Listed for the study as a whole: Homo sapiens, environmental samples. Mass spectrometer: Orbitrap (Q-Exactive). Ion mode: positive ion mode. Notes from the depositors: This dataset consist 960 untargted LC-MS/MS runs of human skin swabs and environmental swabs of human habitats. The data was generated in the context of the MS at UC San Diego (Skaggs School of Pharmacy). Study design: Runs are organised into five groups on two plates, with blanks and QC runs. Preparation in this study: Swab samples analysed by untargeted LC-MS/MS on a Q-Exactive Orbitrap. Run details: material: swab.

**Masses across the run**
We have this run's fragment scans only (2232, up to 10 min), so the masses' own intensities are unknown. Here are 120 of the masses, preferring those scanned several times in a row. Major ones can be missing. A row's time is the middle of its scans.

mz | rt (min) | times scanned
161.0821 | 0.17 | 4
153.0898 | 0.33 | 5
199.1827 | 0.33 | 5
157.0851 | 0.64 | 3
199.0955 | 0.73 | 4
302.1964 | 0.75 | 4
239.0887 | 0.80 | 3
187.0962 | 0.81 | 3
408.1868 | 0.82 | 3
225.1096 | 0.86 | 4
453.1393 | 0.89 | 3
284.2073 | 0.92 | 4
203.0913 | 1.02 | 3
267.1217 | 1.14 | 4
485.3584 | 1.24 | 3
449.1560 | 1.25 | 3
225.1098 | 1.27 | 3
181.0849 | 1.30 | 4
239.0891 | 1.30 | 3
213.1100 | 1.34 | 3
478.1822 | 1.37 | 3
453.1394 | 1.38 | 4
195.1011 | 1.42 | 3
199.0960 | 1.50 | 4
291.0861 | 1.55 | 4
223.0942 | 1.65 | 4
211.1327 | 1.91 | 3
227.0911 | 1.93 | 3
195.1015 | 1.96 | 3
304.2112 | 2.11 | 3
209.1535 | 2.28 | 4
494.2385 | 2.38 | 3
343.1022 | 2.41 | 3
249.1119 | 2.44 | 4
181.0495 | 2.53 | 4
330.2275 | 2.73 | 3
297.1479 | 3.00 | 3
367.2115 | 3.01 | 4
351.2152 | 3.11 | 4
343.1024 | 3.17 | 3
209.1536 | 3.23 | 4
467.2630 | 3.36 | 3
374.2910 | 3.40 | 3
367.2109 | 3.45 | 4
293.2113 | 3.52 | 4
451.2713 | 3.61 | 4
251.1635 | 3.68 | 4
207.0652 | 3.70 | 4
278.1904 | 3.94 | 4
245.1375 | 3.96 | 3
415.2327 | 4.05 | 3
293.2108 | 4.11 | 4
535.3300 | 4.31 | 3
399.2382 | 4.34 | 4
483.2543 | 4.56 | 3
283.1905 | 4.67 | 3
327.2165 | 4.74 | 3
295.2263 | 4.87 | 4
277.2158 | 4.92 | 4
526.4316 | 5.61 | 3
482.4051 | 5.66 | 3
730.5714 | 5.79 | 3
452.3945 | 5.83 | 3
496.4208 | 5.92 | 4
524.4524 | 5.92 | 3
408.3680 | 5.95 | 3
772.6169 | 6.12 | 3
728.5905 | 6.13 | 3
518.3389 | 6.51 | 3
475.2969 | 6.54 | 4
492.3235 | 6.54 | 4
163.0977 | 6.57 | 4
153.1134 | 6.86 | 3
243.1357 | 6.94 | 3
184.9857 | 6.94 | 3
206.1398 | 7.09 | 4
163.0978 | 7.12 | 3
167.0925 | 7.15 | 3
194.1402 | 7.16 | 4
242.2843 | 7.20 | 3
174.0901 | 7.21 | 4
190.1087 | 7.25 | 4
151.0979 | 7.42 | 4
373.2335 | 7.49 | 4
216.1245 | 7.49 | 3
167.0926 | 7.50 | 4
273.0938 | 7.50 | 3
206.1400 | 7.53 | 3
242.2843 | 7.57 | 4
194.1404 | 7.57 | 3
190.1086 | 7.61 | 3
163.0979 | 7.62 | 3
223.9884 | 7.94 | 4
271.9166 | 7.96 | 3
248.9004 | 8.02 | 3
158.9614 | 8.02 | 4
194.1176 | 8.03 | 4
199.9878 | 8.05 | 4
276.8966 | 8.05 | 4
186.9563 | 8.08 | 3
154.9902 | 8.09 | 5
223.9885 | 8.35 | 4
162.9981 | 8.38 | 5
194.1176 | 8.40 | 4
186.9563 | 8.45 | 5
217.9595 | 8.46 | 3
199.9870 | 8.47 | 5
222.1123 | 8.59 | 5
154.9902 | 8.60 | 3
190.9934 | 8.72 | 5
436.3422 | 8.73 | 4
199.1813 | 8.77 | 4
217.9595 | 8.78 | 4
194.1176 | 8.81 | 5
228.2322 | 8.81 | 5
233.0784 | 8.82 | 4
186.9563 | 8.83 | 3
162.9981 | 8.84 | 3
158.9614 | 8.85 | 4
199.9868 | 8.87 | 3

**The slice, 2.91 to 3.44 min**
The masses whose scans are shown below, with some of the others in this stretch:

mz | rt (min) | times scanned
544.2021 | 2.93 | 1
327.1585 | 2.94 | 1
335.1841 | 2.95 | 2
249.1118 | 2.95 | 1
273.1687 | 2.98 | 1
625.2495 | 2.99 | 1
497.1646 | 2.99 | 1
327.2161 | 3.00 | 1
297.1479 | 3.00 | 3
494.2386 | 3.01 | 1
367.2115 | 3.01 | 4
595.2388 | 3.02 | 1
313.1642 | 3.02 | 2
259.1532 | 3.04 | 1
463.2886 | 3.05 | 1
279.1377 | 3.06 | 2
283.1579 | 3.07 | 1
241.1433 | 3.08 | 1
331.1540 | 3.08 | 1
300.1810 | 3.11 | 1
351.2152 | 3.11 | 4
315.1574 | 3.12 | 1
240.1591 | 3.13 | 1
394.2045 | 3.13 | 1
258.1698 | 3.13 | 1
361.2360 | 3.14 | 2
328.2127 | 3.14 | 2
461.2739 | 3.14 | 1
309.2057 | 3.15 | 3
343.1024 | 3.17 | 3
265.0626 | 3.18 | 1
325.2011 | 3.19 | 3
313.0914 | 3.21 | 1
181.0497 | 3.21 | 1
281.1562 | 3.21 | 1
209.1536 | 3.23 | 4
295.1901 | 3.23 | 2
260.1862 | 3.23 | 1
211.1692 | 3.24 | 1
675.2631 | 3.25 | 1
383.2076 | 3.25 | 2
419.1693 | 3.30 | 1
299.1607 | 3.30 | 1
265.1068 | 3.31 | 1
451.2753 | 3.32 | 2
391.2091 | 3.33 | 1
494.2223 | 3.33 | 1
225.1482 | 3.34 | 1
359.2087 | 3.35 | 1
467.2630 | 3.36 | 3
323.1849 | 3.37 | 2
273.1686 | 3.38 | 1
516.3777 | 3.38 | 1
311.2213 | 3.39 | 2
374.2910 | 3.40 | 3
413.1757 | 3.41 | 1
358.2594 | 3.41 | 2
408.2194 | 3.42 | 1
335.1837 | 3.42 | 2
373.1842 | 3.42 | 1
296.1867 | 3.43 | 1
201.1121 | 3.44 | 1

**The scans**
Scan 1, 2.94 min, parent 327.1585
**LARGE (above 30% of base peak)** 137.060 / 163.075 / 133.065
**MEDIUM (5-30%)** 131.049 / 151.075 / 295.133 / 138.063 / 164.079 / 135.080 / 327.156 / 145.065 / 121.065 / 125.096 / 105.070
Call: Ion formula C20H23O4+; adduct and structure open. Confidence 1.00.
Annotated peaks: m/z 327.156 C20H23O4+ precursor; m/z 295.133 C19H19O3+ loss of CH4O; m/z 163.075 C10H11O2+; m/z 151.075 C9H11O2+; m/z 145.065 C10H9O+; m/z 137.060 C8H9O2+; m/z 133.065 C9H9O+; m/z 131.049 C9H7O+; m/z 121.065 C8H9O+; m/z 105.070 C8H9+

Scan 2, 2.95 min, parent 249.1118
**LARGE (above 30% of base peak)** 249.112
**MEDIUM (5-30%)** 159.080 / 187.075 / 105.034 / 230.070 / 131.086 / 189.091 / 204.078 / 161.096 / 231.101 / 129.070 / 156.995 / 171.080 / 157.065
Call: Ion formula C14H17O4+; adduct and structure open. Confidence 1.00.
Annotated peaks: m/z 249.112 C14H17O4+ precursor; m/z 231.101 C14H15O3+ loss of H2O; m/z 204.078 C12H12O3+•; m/z 189.091 C12H13O2+ loss of C2H4O2; m/z 187.075 C12H11O2+ loss of C2H6O2; m/z 171.080 C12H11O+ loss of C2H6O3; m/z 161.096 C11H13O+ loss of C3H4O3; m/z 159.080 C11H11O+ loss of C3H6O3; m/z 157.065 C11H9O+ loss of C3H8O3; m/z 131.086 C10H11+; m/z 129.070 C10H9+; m/z 105.034 C7H5O+

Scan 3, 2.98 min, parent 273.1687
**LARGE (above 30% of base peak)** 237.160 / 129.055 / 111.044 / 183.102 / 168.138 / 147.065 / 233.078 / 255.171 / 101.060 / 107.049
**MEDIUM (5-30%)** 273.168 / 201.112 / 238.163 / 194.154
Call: Ion formula probably C14H25O5+. Confidence 0.75.
Annotated peaks: m/z 273.168 C14H25O5+ precursor; m/z 201.112 C10H17O4+ loss of C4H8O; m/z 183.102 C10H15O3+ loss of C4H10O2; m/z 147.065 C6H11O4+; m/z 129.055 C6H9O3+; m/z 111.044 C6H7O2+; m/z 107.049 C7H7O+; m/z 101.060 C5H9O2+

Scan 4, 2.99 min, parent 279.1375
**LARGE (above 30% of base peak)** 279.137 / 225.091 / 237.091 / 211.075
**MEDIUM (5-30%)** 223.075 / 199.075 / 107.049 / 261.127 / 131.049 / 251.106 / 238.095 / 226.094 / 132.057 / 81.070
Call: Ion formula C19H19O2+; adduct and structure open. Confidence 1.00.
Annotated peaks: m/z 279.137 C19H19O2+ precursor; m/z 261.127 C19H17O+ loss of H2O; m/z 251.106 C17H15O2+ loss of C2H4; m/z 237.091 C16H13O2+ loss of C3H6; m/z 225.091 C15H13O2+ loss of C4H6; m/z 223.075 C15H11O2+ loss of C4H8; m/z 211.075 C14H11O2+ loss of C5H8; m/z 199.075 C13H11O2+ loss of C6H8; m/z 132.057 C9H8O+•; m/z 131.049 C9H7O+; m/z 107.049 C7H7O+; m/z 81.070 C6H9+

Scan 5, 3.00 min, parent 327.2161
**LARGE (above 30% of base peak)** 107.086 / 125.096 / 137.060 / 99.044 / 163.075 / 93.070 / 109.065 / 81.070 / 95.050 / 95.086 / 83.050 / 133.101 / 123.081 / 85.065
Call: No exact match. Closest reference: FA 18:3;O2 ([M+H-H2O]+ 293.2111), shifted by +34.0055 (+H2O2). Ion formula C18H31O5+. Treat the relationship as a lead only.
Annotated peaks: m/z 133.101 C10H13+; m/z 109.065 C7H9O+; m/z 107.086 C8H11+; m/z 95.086 C7H11+; m/z 95.050 C6H7O+; m/z 93.070 C7H9+; m/z 85.065 C5H9O+; m/z 83.050 C5H7O+; m/z 81.070 C6H9+

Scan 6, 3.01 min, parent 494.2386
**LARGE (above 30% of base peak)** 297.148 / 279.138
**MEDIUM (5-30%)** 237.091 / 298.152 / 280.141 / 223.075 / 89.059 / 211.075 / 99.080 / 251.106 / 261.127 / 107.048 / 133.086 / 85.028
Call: Likely formula C25H32O9 ([M+NH4]+, ion C25H36NO9+). Confidence 1.00.
Annotated peaks: m/z 297.148 C19H21O3+; m/z 261.127 C19H17O+; m/z 251.106 C17H15O2+; m/z 237.091 C16H13O2+; m/z 223.075 C15H11O2+; m/z 211.075 C14H11O2+; m/z 133.086 C6H13O3+; m/z 89.059 C4H9O2+; m/z 85.028 C4H5O2+

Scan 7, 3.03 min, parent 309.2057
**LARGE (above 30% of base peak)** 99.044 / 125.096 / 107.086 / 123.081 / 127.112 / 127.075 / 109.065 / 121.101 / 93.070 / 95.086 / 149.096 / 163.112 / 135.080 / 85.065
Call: Ion formula C18H29O4+; adduct and structure open. Confidence 1.00.
Annotated peaks: m/z 163.112 C11H15O+; m/z 149.096 C10H13O+; m/z 127.112 C8H15O+; m/z 127.075 C7H11O2+; m/z 121.101 C9H13+; m/z 109.065 C7H9O+; m/z 107.086 C8H11+; m/z 99.044 C5H7O2+; m/z 95.086 C7H11+; m/z 93.070 C7H9+; m/z 85.065 C5H9O+

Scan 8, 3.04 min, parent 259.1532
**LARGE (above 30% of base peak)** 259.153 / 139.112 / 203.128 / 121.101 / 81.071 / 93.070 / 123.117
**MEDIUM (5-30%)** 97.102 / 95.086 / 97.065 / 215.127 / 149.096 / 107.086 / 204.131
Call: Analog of 10-Methoxy-10-oxodecanoic acid (COC(=O)CCCCCCCCC(=O)O); mass difference +42.0106, +C2H2O. So [M+H]+ of C13H22O5. The scaffold is a hypothesis.
Annotated peaks: m/z 259.153 C13H23O5+ precursor; m/z 203.128 C10H19O4+ loss of C3H4O; m/z 149.096 C10H13O+; m/z 139.112 C9H15O+; m/z 121.101 C9H13+; m/z 107.086 C8H11+; m/z 97.102 C7H13+; m/z 97.065 C6H9O+; m/z 95.086 C7H11+; m/z 93.070 C7H9+; m/z 81.071 C6H9+

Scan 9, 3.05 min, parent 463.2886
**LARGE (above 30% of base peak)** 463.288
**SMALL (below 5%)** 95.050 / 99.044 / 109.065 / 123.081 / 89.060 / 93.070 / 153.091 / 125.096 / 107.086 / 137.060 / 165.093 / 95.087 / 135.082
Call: Ion formula probably C21H44NaO9+. This ion alone may not settle the call.

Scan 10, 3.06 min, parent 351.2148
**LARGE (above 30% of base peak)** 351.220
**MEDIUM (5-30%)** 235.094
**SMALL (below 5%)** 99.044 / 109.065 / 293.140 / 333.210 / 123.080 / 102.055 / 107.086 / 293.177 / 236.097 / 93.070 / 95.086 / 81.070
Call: By mass alone: 109.065 C7H9O+, 107.086 C8H11+, 102.055 C4H8NO2+, 99.044 C5H7O2+, 95.086 C7H11+, 93.070 C7H9+, 81.070 C6H9+. No formula scored well. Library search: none.

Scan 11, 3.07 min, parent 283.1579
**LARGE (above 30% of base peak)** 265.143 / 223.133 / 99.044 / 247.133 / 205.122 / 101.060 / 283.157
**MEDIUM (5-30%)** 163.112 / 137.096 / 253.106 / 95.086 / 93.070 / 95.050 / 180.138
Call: By mass alone: 95.086 C7H11+, 95.050 C6H7O+, 93.070 C7H9+. No formula scored well. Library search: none.

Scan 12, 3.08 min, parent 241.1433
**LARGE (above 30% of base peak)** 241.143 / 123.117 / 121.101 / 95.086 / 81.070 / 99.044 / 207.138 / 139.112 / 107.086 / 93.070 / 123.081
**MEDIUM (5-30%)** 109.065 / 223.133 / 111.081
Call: Comes out with scan 8, and together they fit one molecule, C13H22O5, as [M+H]+ there and [M+H-H2O]+ here. That would make the ion C13H21O4+.
Annotated peaks: m/z 241.143 C13H21O4+ precursor; m/z 223.133 C13H19O3+ loss of H2O; m/z 139.112 C9H15O+; m/z 123.117 C9H15+; m/z 121.101 C9H13+; m/z 111.081 C7H11O+; m/z 109.065 C7H9O+; m/z 107.086 C8H11+; m/z 99.044 C5H7O2+; m/z 95.086 C7H11+; m/z 93.070 C7H9+; m/z 81.070 C6H9+

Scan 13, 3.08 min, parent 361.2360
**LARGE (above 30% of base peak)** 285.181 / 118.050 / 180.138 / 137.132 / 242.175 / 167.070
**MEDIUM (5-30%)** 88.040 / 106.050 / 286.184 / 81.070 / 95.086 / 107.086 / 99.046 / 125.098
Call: Ion formula probably C22H33O4+. This ion alone may not settle the call. Some main peaks are unassigned, so the spectrum may be mixed.

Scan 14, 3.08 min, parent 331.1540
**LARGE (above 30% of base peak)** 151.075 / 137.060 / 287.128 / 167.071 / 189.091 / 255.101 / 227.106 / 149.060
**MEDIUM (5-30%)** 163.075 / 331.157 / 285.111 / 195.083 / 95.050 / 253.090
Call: Likely formula C19H22O5 ([M+H]+, ion C19H23O5+). Confidence 0.95.
Annotated peaks: m/z 331.157 C19H23O5+ precursor; m/z 287.128 C17H19O4+ loss of C2H4O; m/z 285.111 C17H17O4+ loss of C2H6O; m/z 255.101 C16H15O3+ loss of C3H8O2; m/z 227.106 C15H15O2+; m/z 189.091 C12H13O2+; m/z 167.071 C9H11O3+; m/z 163.075 C10H11O2+; m/z 151.075 C9H11O2+; m/z 149.060 C9H9O2+; m/z 137.060 C8H9O2+; m/z 95.050 C6H7O+

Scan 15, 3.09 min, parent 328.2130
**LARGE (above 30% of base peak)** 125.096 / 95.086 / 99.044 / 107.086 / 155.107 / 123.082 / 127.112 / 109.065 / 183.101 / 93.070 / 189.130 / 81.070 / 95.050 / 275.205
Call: Ion formula probably C17H30NO5+. Possibly formed in the source. Confidence 0.72.
Annotated peaks: m/z 183.101 C10H15O3+; m/z 155.107 C9H15O2+; m/z 127.112 C8H15O+; m/z 109.065 C7H9O+; m/z 107.086 C8H11+; m/z 99.044 C5H7O2+; m/z 95.086 C7H11+; m/z 95.050 C6H7O+; m/z 93.070 C7H9+; m/z 81.070 C6H9+

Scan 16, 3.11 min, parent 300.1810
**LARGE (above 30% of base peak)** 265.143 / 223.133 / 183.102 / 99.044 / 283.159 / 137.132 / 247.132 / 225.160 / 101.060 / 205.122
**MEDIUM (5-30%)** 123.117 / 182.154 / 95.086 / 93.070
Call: Ion formula C15H26NO5+; adduct and structure open. Confidence 1.00.
Annotated peaks: m/z 265.143 C15H21O4+ loss of H2O + NH3; m/z 247.132 C15H19O3+ loss of 2 H2O + NH3; m/z 223.133 C13H19O3+ loss of C2H7NO2; m/z 205.122 C13H17O2+; m/z 183.102 C10H15O3+; m/z 182.154 C11H20NO+; m/z 137.132 C10H17+; m/z 123.117 C9H15+; m/z 101.060 C5H9O2+; m/z 99.044 C5H7O2+; m/z 95.086 C7H11+; m/z 93.070 C7H9+

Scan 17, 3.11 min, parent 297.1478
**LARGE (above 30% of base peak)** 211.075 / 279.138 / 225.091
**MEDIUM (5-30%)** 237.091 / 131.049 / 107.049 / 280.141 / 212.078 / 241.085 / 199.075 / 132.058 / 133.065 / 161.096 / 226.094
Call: Likely formula C19H20O3 ([M+H]+, ion C19H21O3+). Confidence 0.98.
Chance of each structure for C19H20O3 [M+H]+: Acerogenin L, O=C1CCCCc2ccc(cc2)Oc2cc(ccc2O)CC1 (0.06); Oc1ccc2cc1Oc1ccc(cc1)CCC(O)CCC=C2 (in silico) (0.04); other (0.90)
Annotated peaks: m/z 279.138 C19H19O2+ loss of H2O; m/z 241.085 C15H13O3+ loss of C4H8; m/z 237.091 C16H13O2+ loss of C3H8O; m/z 225.091 C15H13O2+ loss of C4H8O; m/z 211.075 C14H11O2+ loss of C5H10O; m/z 199.075 C13H11O2+ loss of C6H10O; m/z 161.096 C11H13O+; m/z 133.065 C9H9O+; m/z 132.058 C9H8O+•; m/z 131.049 C9H7O+; m/z 107.049 C7H7O+

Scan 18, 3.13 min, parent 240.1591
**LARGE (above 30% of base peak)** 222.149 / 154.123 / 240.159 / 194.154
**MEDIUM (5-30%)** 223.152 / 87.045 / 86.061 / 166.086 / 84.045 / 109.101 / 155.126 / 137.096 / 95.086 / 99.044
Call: Ion formula C13H22NO3+; adduct and structure open. Confidence 1.00.
Annotated peaks: m/z 240.159 C13H22NO3+ precursor; m/z 222.149 C13H20NO2+ loss of H2O; m/z 194.154 C12H20NO+ loss of CH2O2; m/z 166.086 C9H12NO2+ loss of C4H10O; m/z 154.123 C9H16NO+ loss of C4H6O2; m/z 137.096 C9H13O+; m/z 109.101 C8H13+; m/z 99.044 C5H7O2+; m/z 95.086 C7H11+; m/z 87.045 C4H7O2+; m/z 86.061 C4H8NO+; m/z 84.045 C4H6NO+

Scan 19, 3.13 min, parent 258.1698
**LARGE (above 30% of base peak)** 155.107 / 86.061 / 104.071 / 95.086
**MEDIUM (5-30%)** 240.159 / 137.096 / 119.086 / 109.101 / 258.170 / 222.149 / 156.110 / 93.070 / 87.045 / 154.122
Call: Likely formula C13H23NO4 ([M+H]+, ion C13H24NO4+). Confidence 0.89.
Annotated peaks: m/z 258.170 C13H24NO4+ precursor; m/z 240.159 C13H22NO3+ loss of H2O; m/z 222.149 C13H20NO2+ loss of 2 H2O; m/z 155.107 C9H15O2+; m/z 154.122 C9H16NO+; m/z 137.096 C9H13O+; m/z 119.086 C9H11+; m/z 109.101 C8H13+; m/z 104.071 C4H10NO2+; m/z 95.086 C7H11+; m/z 93.070 C7H9+; m/z 87.045 C4H7O2+; m/z 86.061 C4H8NO+

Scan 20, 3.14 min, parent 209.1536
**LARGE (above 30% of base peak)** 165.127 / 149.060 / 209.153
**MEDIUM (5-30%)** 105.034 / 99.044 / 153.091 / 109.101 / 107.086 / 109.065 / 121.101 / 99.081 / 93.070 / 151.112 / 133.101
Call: Likely formula C13H20O2 ([M+H]+, ion C13H21O2+). Confidence 0.87.
Annotated peaks: m/z 209.153 C13H21O2+ precursor; m/z 165.127 C11H17O+ loss of C2H4O; m/z 153.091 C9H13O2+ loss of C4H8; m/z 151.112 C10H15O+ loss of C3H6O; m/z 133.101 C10H13+ loss of C3H8O2; m/z 121.101 C9H13+ loss of C4H8O2; m/z 109.101 C8H13+; m/z 109.065 C7H9O+; m/z 107.086 C8H11+; m/z 105.034 C7H5O+; m/z 99.081 C6H11O+; m/z 99.044 C5H7O2+; m/z 93.070 C7H9+

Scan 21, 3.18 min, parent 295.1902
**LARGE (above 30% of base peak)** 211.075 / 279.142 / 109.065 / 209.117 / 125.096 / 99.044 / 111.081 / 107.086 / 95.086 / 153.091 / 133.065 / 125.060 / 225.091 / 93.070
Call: Likely formula C17H26O4 ([M+H]+, ion C17H27O4+). Confidence 0.97.
Annotated peaks: m/z 209.117 C12H17O3+ loss of C5H10O; m/z 153.091 C9H13O2+; m/z 133.065 C9H9O+; m/z 125.060 C7H9O2+; m/z 111.081 C7H11O+; m/z 109.065 C7H9O+; m/z 107.086 C8H11+; m/z 99.044 C5H7O2+; m/z 95.086 C7H11+; m/z 93.070 C7H9+

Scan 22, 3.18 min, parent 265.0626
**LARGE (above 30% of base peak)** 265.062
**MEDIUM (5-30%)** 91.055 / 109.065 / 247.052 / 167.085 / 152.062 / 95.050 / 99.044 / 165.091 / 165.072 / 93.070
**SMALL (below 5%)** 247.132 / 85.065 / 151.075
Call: Mass differences fit H2O to 247.052. Formula candidates: C14H14ClO3+, score 0.53; C13H14O4P+, score 0.39. Assuming C14H14ClO3+: assigned product ions: 247.052 C14H12ClO2+, 167.085 C13H11+, 165.091 C10H13O2+, 151.075 C9H11O2+, 109.065 C7H9O+, 99.044 C5H7O2+, 95.050 C6H7O+, 93.070 C7H9+, 91.055 C7H7+, 85.065 C5H9O+. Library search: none.

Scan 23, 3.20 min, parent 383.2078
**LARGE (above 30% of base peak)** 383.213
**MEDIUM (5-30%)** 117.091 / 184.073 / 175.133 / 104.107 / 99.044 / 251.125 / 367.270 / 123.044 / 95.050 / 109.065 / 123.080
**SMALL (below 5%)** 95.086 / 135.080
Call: By mass alone: 117.091 C6H13O2+, 109.065 C7H9O+, 104.107 C5H14NO+, 99.044 C5H7O2+, 95.086 C7H11+, 95.050 C6H7O+. No formula scored well. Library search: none.

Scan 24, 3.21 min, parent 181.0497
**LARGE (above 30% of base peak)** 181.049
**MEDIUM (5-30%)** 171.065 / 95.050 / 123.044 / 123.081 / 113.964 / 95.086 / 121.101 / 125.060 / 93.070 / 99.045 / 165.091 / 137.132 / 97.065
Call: Ion formula C9H9O4+; adduct and structure open. Possibly formed in the source.

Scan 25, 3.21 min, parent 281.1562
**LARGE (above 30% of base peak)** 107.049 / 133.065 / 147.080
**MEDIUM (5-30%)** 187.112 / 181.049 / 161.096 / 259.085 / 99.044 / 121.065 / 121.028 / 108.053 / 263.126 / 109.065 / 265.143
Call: By mass alone: 109.065 C7H9O+, 107.049 C7H7O+, 99.044 C5H7O2+. Formula candidates: C16H25O2S+, score 0.47. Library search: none.

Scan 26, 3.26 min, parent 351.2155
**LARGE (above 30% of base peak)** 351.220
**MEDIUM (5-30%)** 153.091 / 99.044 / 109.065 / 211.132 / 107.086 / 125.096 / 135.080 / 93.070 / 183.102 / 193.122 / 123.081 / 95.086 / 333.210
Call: Formula candidates: C20H31O5+, score 0.75. Assuming C20H31O5+: peaks explained: 211.132 C12H19O3+, 193.122 C12H17O2+, 183.102 C10H15O3+, 153.091 C9H13O2+, 109.065 C7H9O+, 107.086 C8H11+, 99.044 C5H7O2+, 95.086 C7H11+, 93.070 C7H9+. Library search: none.

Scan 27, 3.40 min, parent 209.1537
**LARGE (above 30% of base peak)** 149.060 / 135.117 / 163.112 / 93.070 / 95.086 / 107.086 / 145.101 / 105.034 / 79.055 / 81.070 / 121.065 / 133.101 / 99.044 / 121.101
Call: Ion formula C13H21O2+; adduct and structure open. Confidence 1.00.
Annotated peaks: m/z 163.112 C11H15O+ loss of C2H6O; m/z 145.101 C11H13+; m/z 135.117 C10H15+ loss of C3H6O2; m/z 133.101 C10H13+ loss of C3H8O2; m/z 121.101 C9H13+ loss of C4H8O2; m/z 121.065 C8H9O+ loss of C5H12O; m/z 107.086 C8H11+; m/z 105.034 C7H5O+; m/z 99.044 C5H7O2+; m/z 95.086 C7H11+; m/z 93.070 C7H9+; m/z 81.070 C6H9+; m/z 79.055 C6H7+

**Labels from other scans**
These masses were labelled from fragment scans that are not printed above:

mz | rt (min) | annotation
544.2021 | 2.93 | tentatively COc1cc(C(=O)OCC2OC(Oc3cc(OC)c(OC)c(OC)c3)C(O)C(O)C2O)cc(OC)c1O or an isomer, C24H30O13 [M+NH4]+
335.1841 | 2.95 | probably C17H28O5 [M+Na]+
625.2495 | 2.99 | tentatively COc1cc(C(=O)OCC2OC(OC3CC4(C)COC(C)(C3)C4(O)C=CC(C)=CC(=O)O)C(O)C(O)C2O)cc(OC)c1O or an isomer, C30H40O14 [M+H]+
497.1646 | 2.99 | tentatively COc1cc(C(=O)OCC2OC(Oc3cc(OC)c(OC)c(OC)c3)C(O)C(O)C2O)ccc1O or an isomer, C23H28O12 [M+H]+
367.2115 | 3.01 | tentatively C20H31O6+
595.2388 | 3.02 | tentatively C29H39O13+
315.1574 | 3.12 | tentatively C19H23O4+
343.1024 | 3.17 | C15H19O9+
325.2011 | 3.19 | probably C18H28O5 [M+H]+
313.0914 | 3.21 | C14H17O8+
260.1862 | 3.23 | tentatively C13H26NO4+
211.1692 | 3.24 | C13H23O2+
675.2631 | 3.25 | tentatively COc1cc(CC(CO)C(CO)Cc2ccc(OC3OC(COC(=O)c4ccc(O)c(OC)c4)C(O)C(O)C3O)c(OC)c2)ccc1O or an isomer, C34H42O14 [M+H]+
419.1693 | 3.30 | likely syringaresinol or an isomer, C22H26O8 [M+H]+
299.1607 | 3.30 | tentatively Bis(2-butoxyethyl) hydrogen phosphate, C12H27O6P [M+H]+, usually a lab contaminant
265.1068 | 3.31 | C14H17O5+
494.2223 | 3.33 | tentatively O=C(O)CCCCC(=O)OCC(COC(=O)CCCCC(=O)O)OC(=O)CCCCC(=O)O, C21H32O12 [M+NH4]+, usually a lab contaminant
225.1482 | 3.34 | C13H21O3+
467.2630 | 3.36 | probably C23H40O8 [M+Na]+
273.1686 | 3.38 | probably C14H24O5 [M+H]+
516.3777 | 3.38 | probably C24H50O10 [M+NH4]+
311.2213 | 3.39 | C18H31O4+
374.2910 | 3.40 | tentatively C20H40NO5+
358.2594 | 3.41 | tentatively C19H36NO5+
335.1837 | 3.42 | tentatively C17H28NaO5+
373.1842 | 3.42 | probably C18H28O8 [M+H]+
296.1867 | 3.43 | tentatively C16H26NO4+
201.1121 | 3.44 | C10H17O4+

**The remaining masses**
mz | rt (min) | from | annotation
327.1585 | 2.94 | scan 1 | C20H23O4+
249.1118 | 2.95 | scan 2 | C14H17O4+
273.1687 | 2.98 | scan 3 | tentatively C14H25O5+
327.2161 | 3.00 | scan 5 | C18H31O5+
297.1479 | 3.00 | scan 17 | probably C19H20O3 [M+H]+
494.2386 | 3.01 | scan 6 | probably C25H32O9 [M+NH4]+
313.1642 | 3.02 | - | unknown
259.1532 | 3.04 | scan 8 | probably C13H22O5 [M+H]+
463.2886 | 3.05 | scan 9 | tentatively C21H44NaO9+
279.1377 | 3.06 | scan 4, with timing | probably [M+H-H2O]+ of the molecule that gives 297.1479 (C19H20O3)
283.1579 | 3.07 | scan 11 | unknown
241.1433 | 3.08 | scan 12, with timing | probably [M+H-H2O]+ of the molecule that gives 259.1532 (C13H22O5)
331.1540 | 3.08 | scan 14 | probably C19H22O5 [M+H]+
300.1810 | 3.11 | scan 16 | C15H26NO5+
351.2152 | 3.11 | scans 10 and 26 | unknown
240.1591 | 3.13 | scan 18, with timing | probably [M+H-H2O]+ of the molecule that gives 258.1698 (C13H23NO4)
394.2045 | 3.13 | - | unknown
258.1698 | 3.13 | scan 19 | probably C13H23NO4 [M+H]+
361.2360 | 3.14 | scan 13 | tentatively C22H33O4+ (the spectrum may be mixed)
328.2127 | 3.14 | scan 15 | tentatively C17H30NO5+
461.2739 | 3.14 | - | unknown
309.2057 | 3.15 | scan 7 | C18H29O4+
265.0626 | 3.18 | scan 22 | unknown
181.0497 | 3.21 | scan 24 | probably C9H9O4+
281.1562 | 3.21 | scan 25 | unknown
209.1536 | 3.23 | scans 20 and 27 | probably C13H20O2 [M+H]+
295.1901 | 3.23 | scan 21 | probably C17H26O4 [M+H]+
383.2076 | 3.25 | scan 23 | unknown
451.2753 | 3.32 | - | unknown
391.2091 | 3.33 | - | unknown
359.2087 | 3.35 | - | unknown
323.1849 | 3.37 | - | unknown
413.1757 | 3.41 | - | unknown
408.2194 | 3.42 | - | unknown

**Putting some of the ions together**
- At 3.00 min, 2 masses probably come from one molecule, C19H20O3: 297.1479 [M+H]+ and 279.1377 [M+H-H2O]+.
- At 3.04 min, 2 masses probably come from one molecule, C13H22O5: 259.1532 [M+H]+ and 241.1433 [M+H-H2O]+.
- At 3.13 min, 2 masses probably come from one molecule, C13H23NO4: 258.1698 [M+H]+ and 240.1591 [M+H-H2O]+.